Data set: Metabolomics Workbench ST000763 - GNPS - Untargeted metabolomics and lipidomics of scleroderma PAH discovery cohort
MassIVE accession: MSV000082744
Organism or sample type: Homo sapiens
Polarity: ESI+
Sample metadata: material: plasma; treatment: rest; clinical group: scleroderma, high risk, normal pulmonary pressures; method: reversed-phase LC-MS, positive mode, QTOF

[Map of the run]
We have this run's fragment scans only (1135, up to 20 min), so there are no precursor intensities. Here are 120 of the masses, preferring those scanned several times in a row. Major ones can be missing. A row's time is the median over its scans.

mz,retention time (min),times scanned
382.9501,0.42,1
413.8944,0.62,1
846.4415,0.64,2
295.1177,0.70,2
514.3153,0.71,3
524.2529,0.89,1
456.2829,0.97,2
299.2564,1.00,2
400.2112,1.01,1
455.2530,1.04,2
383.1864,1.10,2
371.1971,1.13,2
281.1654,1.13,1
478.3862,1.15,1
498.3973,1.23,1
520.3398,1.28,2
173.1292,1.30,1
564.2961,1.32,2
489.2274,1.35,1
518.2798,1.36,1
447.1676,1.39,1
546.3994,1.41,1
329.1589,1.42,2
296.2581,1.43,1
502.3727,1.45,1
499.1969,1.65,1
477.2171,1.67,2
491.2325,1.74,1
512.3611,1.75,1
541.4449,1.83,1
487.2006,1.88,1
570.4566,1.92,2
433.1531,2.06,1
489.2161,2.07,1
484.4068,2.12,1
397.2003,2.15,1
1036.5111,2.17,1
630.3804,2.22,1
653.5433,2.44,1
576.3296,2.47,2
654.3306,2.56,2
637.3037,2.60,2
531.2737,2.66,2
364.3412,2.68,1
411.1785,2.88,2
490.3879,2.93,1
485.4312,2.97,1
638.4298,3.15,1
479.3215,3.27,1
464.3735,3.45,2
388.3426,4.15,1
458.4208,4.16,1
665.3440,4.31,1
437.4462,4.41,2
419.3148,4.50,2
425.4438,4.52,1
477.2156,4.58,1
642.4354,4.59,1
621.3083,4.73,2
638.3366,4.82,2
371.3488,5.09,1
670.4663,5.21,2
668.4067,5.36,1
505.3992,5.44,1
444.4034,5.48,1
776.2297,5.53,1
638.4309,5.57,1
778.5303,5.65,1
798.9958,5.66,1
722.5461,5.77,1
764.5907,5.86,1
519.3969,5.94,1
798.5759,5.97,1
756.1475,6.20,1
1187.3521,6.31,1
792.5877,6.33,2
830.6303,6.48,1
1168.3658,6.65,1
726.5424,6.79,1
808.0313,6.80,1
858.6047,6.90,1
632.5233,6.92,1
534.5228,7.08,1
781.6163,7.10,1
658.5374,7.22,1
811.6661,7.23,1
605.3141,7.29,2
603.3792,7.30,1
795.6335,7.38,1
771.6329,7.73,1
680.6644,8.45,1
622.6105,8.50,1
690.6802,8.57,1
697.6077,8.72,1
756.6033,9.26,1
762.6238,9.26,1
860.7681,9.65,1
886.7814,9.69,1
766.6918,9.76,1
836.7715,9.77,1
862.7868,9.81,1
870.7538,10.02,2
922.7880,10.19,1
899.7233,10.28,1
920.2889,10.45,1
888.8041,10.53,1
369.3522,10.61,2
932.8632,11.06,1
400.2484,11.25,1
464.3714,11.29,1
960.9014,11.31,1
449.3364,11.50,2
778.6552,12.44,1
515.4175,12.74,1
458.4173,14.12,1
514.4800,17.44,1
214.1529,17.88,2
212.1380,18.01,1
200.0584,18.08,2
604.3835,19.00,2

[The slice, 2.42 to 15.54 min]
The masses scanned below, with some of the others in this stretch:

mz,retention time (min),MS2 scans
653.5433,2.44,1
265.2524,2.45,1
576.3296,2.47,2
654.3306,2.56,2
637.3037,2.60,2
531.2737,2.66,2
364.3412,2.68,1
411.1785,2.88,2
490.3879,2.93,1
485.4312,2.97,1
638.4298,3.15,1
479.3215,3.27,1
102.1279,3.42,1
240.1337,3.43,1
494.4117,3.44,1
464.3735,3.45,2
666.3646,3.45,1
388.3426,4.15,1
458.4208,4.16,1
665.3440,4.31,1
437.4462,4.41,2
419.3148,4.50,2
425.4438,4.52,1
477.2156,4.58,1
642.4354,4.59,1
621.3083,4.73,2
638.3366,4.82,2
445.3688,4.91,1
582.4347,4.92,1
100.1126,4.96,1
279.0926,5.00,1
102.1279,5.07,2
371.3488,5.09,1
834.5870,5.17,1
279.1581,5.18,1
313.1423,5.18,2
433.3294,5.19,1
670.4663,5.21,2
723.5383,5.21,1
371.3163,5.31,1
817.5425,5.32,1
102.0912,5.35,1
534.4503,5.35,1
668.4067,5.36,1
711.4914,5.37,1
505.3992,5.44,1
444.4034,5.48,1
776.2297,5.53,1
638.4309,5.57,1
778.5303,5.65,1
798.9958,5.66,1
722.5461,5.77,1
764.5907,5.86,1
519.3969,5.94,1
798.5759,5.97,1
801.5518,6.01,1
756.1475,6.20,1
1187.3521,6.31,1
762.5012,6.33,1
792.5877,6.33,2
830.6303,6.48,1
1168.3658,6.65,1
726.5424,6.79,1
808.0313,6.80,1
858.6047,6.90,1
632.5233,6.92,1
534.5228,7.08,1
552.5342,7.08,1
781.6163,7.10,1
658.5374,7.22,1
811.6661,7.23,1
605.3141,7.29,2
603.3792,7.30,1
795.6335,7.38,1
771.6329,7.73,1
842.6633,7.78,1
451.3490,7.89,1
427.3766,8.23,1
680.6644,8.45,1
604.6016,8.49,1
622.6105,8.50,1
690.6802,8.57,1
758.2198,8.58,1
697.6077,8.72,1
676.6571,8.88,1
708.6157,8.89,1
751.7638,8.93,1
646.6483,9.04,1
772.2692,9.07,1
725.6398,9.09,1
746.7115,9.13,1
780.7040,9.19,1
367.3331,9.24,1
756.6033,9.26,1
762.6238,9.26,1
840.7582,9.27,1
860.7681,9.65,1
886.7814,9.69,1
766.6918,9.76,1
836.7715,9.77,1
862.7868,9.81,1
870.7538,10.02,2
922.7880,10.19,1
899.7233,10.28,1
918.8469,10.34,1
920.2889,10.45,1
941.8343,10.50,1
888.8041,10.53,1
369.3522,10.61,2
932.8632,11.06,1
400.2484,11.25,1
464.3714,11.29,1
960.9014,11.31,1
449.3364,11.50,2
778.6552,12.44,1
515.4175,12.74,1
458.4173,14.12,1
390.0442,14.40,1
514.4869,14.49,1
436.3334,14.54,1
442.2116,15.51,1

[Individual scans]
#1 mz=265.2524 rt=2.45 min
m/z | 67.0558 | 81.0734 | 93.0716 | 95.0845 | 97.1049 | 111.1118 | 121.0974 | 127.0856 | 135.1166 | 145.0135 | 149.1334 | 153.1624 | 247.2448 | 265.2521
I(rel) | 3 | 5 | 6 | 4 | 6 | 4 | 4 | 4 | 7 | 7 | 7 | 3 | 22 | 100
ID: Composition C18H33O+; not identified further. Possibly formed in the source.

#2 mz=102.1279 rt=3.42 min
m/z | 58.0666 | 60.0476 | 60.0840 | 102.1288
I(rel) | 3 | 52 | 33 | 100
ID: Tentative composition C6H16N+.

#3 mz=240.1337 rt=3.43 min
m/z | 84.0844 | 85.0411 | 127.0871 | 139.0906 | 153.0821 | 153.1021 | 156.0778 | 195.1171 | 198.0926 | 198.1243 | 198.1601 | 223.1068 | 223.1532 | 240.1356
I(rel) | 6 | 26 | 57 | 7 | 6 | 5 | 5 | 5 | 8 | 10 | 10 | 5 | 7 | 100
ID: Precursor loses C2H2O to 198.1243. C11H18N3O3+; most likely C11H17N3O3 as [M+H]+. No structure assigned.

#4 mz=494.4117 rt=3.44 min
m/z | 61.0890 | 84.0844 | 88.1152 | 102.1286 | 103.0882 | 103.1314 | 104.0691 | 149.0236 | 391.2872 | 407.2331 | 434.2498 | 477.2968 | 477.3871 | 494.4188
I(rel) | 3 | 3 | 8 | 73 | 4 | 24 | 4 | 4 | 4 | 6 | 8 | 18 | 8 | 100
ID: Precursor loses NH3 to 477.3871. Low-mass fragments fit 102.1286 C6H16N+. No formula scored well. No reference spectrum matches.

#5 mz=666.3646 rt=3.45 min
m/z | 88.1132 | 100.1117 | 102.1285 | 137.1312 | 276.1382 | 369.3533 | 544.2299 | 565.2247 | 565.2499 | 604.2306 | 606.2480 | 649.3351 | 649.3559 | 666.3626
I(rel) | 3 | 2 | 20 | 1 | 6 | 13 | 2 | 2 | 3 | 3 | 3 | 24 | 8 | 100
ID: Precursor loses NH3 to 649.3351. Peaks explained: 649.3351 C39H45N4O5+, 276.1382 C19H18NO+, 137.1312 C10H17+, 102.1285 C6H16N+, 100.1117 C6H14N+, 88.1132 C5H14N+. Tentative composition C39H48N5O5+. Estimated probability 0.56.

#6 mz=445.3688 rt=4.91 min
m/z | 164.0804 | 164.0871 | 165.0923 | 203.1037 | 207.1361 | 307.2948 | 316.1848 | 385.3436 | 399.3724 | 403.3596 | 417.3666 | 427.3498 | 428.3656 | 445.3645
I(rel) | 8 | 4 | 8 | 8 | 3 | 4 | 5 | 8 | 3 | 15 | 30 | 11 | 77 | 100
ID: Precursor loses C2H2O to 403.3596. Tentative composition C29H49O3+. A better scan would help confirm this. Estimated probability 0.77.
Candidates for C29H48O3 [M+H]+, with the chance of each:
C=C(C(=O)CC(C)C1CCC2(O)C3CCC4C(C)C(O)CCC4(C)C3CCC12C)C(C)C (0.15)
CC(C)CCCC(C)C1CCC2C3CCC4C(C)(C)OC5CC(=O)OCC54C3CCC12C (0.08)
CC(C)CCCC(C)C1CCC2C3C(=O)CC4CC(CC(=O)O)CCC4(C)C3CCC12C (0.06)
C=C(C(=O)CC(C)C1CCC2C1(C)CCC1C3(C)CCC(O)C(C)C3CCC21O)C(C)C (0.03)
something else (0.68)

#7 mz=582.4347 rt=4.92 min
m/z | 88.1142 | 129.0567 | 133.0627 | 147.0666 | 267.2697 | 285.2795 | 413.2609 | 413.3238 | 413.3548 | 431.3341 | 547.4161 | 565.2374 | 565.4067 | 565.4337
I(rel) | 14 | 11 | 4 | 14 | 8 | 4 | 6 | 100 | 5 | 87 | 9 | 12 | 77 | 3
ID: Precursor loses NH3 to 565.4067. Tentative composition C33H60NO7+. Estimated probability 0.64.

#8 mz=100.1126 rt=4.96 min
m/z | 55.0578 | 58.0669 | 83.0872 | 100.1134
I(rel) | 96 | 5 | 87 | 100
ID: Precursor loses NH3 to 83.0872. Composition C6H14N+; not identified further.

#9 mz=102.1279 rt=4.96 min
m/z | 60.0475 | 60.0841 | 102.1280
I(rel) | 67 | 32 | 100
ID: Tentative composition C6H16N+.

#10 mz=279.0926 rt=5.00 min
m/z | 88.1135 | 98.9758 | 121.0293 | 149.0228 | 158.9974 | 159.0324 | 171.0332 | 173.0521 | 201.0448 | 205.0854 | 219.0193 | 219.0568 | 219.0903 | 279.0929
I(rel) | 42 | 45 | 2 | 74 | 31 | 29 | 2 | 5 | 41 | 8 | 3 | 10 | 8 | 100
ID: Precursor loses C6H6 to 201.0448. Composition C18H16OP+; not identified further. Some main peaks are unassigned, so the spectrum may be mixed.

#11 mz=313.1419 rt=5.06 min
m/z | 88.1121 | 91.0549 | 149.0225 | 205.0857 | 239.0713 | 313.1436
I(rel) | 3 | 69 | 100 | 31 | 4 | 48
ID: [M+H]+ of C19H20O4; probably Benzyl butyl phthalate, CCCCOC(=O)c1ccccc1C(=O)OCc1ccccc1 or a near isomer. Estimated probability 0.81.
Candidates for C19H20O4 [M+H]+, with the chance of each:
Benzyl butyl phthalate, CCCCOC(=O)c1ccccc1C(=O)OCc1ccccc1 (0.45)
something else (0.55)

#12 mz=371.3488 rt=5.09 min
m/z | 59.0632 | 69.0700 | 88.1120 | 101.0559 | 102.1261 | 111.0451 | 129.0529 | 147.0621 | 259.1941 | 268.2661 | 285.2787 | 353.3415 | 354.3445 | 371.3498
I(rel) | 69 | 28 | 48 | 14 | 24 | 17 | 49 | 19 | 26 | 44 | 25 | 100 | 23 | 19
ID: Low-mass fragments fit 111.0451 C6H7O2+, 88.1120 C5H14N+, 69.0700 C5H9+. No formula scored well. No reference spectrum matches.

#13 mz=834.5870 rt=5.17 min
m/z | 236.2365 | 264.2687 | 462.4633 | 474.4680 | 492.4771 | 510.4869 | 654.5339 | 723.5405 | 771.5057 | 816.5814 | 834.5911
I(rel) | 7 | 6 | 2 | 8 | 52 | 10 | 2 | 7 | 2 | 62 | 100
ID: Peaks explained: 816.5814 C44H82NO12+, 510.4869 C32H64NO3+, 492.4771 C32H62NO2+, 474.4680 C32H60NO+. A weak lead: Hex2Cer 32:1;O2, C44H83NO13, [M+H]+. Estimated probability 0.57.

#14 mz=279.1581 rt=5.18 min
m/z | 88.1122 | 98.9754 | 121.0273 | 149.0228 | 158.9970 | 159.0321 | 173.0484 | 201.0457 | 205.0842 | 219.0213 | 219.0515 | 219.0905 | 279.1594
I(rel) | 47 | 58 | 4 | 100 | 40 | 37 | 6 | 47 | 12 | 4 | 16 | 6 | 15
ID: Tentative composition C16H23O4+. Possibly formed in the source. Some main peaks are unassigned, so the spectrum may be mixed.

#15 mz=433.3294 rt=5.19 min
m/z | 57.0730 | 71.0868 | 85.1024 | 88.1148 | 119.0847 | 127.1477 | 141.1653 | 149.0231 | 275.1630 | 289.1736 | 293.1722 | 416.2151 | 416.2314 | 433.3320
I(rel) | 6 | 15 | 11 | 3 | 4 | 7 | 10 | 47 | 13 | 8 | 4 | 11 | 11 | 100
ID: Composition C27H45O4+; not identified further. A better scan would help confirm this.

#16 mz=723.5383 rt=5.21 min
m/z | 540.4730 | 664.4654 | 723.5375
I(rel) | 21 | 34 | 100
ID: Precursor loses C3H9N to 664.4654. A weak lead: SM 34:2;O2, C39H77N2O6P, [M+Na]+. Estimated probability 0.55.

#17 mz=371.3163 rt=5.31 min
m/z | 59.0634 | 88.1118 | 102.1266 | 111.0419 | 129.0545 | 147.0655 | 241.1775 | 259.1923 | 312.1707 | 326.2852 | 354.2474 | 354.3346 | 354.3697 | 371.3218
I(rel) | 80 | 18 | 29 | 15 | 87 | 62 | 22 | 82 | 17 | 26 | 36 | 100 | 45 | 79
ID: Low-mass fragments fit 102.1266 C6H16N+, 88.1118 C5H14N+. No formula scored well. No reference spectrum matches.

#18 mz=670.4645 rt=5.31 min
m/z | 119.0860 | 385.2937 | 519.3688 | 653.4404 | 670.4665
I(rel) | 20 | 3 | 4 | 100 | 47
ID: Precursor loses NH3 to 653.4404. Peaks explained: 653.4404 C40H61O7+, 119.0860 C9H11+. C40H64NO7+; most likely C40H60O7 as [M+NH4]+. No structure assigned. Estimated probability 0.79.

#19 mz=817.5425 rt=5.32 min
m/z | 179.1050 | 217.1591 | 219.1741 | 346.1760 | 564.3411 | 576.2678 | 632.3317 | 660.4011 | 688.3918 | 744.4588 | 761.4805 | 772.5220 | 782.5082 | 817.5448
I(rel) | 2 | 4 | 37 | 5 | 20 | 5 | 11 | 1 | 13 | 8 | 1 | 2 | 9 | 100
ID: Precursor loses H2O + NH3 to 782.5082. Fragment formulas: 688.3918 C40H54N3O7+, 564.3411 C33H46N3O5+, 219.1741 C15H23O+. C48H73N4O7+; most likely C48H69N3O7 as [M+NH4]+. No structure assigned. Estimated probability 0.74.
Candidates for C48H69N3O7 [M+NH4]+, with the chance of each:
CC(C)(C)c1cc(Cn2c(=O)n(Cc3cc(C(C)(C)C)c(O)c(C(C)(C)C)c3)c(=O)n(C(O)c3cc(C(C)(C)C)c(O)c(C(C)(C)C)c3)c2=O)cc(C(C)(C)C)c1O (in silico) (0.12)
CC(C)(C)c1cc(Cn2c(=O)n(Cc3cc(C(C)(C)C)c(O)c(C(C)(C)C)c3)c(=O)n(Cc3cc(C(C)(C)C)c(O)c(C(C)(C)CO)c3)c2=O)cc(C(C)(C)C)c1O (in silico) (0.04)
something else (0.84)

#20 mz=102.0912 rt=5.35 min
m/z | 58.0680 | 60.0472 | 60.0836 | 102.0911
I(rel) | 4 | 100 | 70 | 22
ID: Tentative composition C5H12NO+.

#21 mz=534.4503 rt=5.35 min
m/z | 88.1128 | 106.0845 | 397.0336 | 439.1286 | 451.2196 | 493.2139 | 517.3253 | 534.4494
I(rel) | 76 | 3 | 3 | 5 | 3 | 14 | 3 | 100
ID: Low-mass fragments fit 88.1128 C5H14N+. Formula candidates: C33H60NO4+, score 0.10. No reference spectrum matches.

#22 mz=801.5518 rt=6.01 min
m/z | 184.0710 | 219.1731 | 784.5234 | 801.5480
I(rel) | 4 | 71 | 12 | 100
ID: Precursor loses NH3 to 784.5234. Fragments: 784.5234 C48H70N3O6+, 184.0710 C7H10N3O3+. Tentatively Irganox 3114, CC(C)(C)c1cc(Cn2c(=O)n(Cc3cc(C(C)(C)C)c(O)c(C(C)(C)C)c3)c(=O)n(Cc3cc(C(C)(C)C)c(O)c(C(C)(C)C)c3)c2=O)cc(C(C)(C)C)c1O (C48H69N3O6, [M+NH4]+). Estimated probability 0.64.
Candidates for C48H69N3O6 [M+NH4]+, with the chance of each:
Irganox 3114, CC(C)(C)c1cc(Cn2c(=O)n(Cc3cc(C(C)(C)C)c(O)c(C(C)(C)C)c3)c(=O)n(Cc3cc(C(C)(C)C)c(O)c(C(C)(C)C)c3)c2=O)cc(C(C)(C)C)c1O (0.64)
something else (0.36)

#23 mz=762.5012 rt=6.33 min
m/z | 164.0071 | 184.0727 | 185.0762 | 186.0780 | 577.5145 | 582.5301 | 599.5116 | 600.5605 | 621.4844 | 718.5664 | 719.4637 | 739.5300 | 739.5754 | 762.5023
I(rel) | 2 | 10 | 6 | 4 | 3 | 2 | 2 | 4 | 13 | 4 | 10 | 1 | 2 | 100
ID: Precursor loses C2H8NO4P to 621.4844. Composition C41H74NNaO8P+; not identified further. Estimated probability 0.90. Class: Glycerophospholipids. A better scan would help confirm this.

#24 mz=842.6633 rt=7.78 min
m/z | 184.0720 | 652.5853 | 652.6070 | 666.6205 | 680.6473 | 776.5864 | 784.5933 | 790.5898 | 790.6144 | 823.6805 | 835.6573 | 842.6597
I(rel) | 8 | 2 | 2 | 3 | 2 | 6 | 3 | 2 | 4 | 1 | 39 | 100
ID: Assigned ions: 790.6144 C47H85NO6P+, 666.6205 C45H80NO2+, 184.0720 C5H15NO4P+. Tentative composition C48H93NO8P+.

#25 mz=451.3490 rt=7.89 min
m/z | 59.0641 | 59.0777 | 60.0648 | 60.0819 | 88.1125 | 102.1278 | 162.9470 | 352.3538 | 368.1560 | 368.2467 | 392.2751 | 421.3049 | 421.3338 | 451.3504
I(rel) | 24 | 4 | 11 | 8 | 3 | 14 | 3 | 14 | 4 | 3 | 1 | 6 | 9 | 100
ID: Low-mass fragments fit 102.1278 C6H16N+, 88.1125 C5H14N+. No formula scored well. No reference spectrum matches.

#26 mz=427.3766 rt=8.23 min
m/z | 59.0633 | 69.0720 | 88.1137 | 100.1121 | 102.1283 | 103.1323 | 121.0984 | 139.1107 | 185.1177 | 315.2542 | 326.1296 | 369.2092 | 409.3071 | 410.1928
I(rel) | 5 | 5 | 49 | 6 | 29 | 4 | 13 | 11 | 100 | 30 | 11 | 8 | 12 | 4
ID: Low-mass fragments fit 102.1283 C6H16N+, 100.1121 C6H14N+. No formula scored well. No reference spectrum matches.

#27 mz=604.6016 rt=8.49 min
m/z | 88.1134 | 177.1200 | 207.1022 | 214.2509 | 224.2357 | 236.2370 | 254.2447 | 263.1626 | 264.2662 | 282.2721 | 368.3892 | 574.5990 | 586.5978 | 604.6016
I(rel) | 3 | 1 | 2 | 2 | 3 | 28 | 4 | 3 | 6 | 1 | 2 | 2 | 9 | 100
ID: A weak lead: Cer 40:1;O2, C40H79NO3, [M+H-H2O]+. A better scan would help confirm this. Estimated probability 0.70.

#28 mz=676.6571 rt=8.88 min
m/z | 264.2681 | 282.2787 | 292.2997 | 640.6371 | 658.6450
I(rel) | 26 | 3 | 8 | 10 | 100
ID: Precursor loses H2O to 658.6450. Assigned product ions: 658.6450 C44H84NO2+, 640.6371 C44H82NO+, 292.2997 C20H38N+, 264.2681 C18H34N+. A weak lead: Cer 44:2;O2, C44H85NO3, [M+H]+. Estimated probability 0.99.

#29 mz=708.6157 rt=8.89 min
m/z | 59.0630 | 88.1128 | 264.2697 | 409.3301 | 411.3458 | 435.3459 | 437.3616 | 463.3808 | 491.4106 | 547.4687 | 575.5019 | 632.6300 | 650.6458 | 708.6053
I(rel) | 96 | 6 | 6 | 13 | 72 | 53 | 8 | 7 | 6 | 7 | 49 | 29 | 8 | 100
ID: Fragments: 435.3459 C27H47O4+, 411.3458 C25H47O4+. Composition C43H82NO6+; not identified further. Estimated probability 0.97.

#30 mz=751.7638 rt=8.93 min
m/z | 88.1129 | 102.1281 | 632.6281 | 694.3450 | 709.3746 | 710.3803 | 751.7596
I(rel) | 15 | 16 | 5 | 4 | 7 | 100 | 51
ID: Low-mass fragments fit 102.1281 C6H16N+, 88.1129 C5H14N+. No formula scored well. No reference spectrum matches.

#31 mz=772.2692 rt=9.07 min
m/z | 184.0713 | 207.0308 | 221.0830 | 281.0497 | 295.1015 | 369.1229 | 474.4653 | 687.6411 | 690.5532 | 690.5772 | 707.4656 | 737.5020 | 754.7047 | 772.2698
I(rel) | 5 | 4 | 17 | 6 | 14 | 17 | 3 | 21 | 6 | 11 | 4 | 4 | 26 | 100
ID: Reads as siloxane background ion. A better scan would help confirm this. Estimated probability 0.93.

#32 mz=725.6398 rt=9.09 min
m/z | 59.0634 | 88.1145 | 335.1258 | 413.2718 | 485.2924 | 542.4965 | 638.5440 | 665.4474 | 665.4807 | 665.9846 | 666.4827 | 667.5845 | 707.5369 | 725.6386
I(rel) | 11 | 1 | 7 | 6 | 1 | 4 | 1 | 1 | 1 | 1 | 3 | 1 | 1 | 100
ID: Composition C43H85N2O6+; not identified further. This ion alone may not settle the call.

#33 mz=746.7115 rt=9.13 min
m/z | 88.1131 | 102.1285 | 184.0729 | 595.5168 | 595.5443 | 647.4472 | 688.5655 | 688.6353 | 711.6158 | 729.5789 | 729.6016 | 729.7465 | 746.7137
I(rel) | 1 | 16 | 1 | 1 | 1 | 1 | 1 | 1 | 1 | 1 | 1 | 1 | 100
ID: Low-mass fragments fit 102.1285 C6H16N+, 88.1131 C5H14N+. No formula scored well. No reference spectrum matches.

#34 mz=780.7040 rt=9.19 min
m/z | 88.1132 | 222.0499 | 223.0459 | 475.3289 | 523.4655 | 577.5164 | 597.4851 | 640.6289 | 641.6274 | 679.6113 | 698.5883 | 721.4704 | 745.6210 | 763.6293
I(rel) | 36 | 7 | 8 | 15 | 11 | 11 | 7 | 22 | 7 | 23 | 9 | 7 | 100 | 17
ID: Composition C48H94NO6+; not identified further. A better scan would help confirm this.

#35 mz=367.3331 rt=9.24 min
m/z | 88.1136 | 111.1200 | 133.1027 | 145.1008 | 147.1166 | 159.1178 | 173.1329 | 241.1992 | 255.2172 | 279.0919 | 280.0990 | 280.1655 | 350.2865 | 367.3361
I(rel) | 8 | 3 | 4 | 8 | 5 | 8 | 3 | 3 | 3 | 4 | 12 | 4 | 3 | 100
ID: Low-mass fragments fit 159.1178 C12H15+, 147.1166 C11H15+, 145.1008 C11H13+. No formula scored well. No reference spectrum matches.

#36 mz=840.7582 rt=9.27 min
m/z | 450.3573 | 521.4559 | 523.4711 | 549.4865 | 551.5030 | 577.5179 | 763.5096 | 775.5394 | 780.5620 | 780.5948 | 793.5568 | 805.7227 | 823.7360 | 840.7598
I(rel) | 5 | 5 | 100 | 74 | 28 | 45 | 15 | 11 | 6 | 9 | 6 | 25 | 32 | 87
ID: Precursor loses NH3 to 823.7360, H2O + NH3 to 805.7227. No formula scored well. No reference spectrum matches.

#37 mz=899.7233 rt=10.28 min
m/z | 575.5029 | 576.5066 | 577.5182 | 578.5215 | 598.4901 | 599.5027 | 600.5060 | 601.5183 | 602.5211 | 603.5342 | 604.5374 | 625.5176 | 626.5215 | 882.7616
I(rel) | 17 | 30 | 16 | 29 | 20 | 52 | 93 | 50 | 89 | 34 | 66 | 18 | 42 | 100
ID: Tentative composition C54H100NaO8+. This ion alone may not settle the call. Estimated probability 0.50.

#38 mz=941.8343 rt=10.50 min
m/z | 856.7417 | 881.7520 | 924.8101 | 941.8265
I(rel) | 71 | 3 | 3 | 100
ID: Tentative composition C59H109N2O6+. This ion alone may not settle the call. Estimated probability 0.66.

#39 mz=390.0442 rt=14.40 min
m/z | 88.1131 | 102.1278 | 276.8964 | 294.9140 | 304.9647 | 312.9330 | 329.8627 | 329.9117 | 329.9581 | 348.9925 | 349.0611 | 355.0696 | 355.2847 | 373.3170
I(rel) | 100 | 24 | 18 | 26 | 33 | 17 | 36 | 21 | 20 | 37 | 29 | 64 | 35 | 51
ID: Low-mass fragments fit 102.1278 C6H16N+, 88.1131 C5H14N+. No formula scored well. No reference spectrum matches.

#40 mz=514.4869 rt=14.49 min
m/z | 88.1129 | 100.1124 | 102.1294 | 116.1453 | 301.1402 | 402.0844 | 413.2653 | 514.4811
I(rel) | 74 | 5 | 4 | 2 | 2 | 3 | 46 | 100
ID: Low-mass fragments fit 100.1124 C6H14N+, 88.1129 C5H14N+. No formula scored well. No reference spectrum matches.

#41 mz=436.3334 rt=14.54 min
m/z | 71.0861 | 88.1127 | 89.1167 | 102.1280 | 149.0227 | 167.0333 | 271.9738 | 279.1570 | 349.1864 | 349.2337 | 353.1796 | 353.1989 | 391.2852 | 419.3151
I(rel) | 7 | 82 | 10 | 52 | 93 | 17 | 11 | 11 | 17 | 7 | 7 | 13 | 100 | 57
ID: Low-mass fragments fit 102.1280 C6H16N+, 88.1127 C5H14N+, 71.0861 C5H11+. No formula scored well. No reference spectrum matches.

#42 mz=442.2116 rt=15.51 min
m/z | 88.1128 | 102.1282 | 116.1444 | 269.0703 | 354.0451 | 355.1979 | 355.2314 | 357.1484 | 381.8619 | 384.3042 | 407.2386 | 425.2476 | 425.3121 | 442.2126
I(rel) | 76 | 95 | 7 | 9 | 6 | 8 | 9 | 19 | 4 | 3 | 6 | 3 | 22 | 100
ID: Low-mass fragments fit 116.1444 C7H18N+, 102.1282 C6H16N+, 88.1128 C5H14N+. No formula scored well. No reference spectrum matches.

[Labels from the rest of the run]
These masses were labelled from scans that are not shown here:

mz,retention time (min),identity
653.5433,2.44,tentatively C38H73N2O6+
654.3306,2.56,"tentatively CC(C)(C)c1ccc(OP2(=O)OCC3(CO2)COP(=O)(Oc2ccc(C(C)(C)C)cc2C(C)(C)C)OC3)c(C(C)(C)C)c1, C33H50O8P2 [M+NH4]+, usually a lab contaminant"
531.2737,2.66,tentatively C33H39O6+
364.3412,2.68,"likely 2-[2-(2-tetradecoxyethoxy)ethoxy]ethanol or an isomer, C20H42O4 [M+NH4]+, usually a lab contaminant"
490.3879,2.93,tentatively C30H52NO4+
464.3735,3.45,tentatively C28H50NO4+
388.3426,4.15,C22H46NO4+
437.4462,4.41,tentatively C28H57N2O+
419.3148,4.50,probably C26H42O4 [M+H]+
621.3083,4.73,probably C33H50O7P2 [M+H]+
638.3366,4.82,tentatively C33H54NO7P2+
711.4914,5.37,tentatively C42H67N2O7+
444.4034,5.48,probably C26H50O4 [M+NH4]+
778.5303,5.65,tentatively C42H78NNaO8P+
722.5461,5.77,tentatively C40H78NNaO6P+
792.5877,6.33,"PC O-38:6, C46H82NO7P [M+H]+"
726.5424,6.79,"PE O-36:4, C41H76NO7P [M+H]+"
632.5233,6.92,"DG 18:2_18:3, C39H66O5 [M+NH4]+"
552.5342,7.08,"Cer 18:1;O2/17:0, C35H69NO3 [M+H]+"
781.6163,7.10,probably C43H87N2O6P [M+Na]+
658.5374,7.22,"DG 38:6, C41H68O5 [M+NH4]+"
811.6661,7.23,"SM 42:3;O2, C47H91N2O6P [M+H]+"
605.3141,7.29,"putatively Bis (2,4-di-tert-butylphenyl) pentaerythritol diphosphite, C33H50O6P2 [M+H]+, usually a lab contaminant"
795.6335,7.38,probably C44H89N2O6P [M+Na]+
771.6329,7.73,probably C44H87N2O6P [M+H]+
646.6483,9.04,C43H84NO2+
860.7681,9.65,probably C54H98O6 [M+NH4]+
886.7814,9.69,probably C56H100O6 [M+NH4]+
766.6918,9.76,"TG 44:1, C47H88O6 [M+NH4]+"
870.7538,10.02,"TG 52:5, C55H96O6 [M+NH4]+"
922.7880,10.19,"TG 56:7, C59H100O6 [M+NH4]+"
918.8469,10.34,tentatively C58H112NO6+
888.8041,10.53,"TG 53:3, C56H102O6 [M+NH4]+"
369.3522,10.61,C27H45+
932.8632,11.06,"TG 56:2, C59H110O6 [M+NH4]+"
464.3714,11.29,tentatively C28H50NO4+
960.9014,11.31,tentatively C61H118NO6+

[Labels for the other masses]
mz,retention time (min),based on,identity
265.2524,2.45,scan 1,probably C18H33O+
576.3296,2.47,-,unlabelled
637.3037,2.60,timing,"probably [M+H]+ of the molecule that gives 654.3306 (C33H50O8P2), usually a lab contaminant"
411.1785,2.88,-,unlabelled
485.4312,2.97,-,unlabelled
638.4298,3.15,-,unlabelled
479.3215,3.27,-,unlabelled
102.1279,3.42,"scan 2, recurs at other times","tentatively C6H16N+ (perhaps background, or a peak's tail)"
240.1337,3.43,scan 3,probably C11H17N3O3 [M+H]+
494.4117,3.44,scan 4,unlabelled
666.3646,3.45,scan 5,tentatively C39H48N5O5+
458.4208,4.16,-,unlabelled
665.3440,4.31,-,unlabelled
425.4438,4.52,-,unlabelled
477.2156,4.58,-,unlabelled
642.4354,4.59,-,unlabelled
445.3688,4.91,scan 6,tentatively C29H49O3+
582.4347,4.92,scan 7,tentatively C33H60NO7+
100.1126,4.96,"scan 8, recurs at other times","probably C6H14N+ (perhaps background, or a peak's tail)"
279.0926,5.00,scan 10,probably C18H16OP+ (the spectrum may be mixed)
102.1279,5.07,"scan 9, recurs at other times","tentatively C6H16N+ (perhaps background, or a peak's tail)"
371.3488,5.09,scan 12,unlabelled
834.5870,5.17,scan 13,"tentatively Hex2Cer 32:1;O2, C44H83NO13 [M+H]+"
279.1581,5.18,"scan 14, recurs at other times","tentatively C16H23O4+ (the spectrum may be mixed) (perhaps background, or a peak's tail)"
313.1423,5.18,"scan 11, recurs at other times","likely Benzyl butyl phthalate or an isomer, C19H20O4 [M+H]+, usually a lab contaminant (perhaps background, or a peak's tail)"
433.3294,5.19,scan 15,probably C27H45O4+
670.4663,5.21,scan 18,probably C40H60O7 [M+NH4]+
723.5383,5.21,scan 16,"tentatively SM 34:2;O2, C39H77N2O6P [M+Na]+"
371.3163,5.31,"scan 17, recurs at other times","unlabelled (perhaps background, or a peak's tail)"
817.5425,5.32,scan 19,probably C48H69N3O7 [M+NH4]+
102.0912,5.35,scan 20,tentatively C5H12NO+
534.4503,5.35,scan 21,unlabelled
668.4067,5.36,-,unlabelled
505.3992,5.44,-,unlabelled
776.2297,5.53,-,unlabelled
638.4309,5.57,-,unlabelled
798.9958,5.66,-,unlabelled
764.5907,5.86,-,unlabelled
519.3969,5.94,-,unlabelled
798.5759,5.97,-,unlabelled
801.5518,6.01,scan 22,"tentatively Irganox 3114, C48H69N3O6 [M+NH4]+, usually a lab contaminant"
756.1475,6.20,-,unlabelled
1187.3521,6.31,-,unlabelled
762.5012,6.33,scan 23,probably C41H74NNaO8P+
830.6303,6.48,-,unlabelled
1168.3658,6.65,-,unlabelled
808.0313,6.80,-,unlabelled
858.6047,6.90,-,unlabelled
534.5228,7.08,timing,probably [M+H-H2O]+ of the molecule that gives 552.5342 (Cer 18:1;O2/17:0)
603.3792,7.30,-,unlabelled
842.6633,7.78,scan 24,tentatively C48H93NO8P+
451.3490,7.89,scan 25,unlabelled
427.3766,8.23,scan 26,unlabelled
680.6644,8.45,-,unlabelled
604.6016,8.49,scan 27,"tentatively Cer 40:1;O2, C40H79NO3 [M+H-H2O]+"
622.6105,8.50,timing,probably [M+H]+ of the molecule that gives 604.6016 (tentatively Cer 40:1;O2)
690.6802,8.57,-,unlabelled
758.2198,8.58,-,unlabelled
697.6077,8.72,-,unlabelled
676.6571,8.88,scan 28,"tentatively Cer 44:2;O2, C44H85NO3 [M+H]+"
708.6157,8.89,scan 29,C43H82NO6+
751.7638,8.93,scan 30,unlabelled
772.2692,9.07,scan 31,probably a siloxane background ion
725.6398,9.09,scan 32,probably C43H85N2O6+
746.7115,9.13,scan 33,unlabelled
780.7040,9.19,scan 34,probably C48H94NO6+
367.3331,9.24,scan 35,unlabelled
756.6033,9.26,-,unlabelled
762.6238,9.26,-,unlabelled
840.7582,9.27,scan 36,unlabelled
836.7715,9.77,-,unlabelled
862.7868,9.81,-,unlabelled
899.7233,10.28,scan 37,tentatively C54H100NaO8+
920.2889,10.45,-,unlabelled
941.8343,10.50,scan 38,tentatively C59H109N2O6+
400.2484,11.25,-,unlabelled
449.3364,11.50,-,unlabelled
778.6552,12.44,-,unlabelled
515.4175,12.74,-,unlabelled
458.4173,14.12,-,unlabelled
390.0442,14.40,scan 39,unlabelled
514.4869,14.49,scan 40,unlabelled
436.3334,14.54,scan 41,unlabelled
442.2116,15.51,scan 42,unlabelled

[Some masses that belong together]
- At 2.56 min, 2 masses probably come from one molecule, tentatively CC(C)(C)c1ccc(OP2(=O)OCC3(CO2)COP(=O)(Oc2ccc(C(C)(C)C)cc2C(C)(C)C)OC3)c(C(C)(C)C)c1 (C33H50O8P2), usually a lab contaminant: 654.3306 [M+NH4]+ and 637.3037 [M+H]+.
- At 7.08 min, 2 masses probably come from one molecule, Cer 18:1;O2/17:0 (C35H69NO3): 552.5342 [M+H]+ and 534.5228 [M+H-H2O]+.
- At 8.49 min, 2 masses probably come from one molecule, tentatively Cer 40:1;O2 (C40H79NO3): 604.6016 [M+H-H2O]+ and 622.6105 [M+H]+.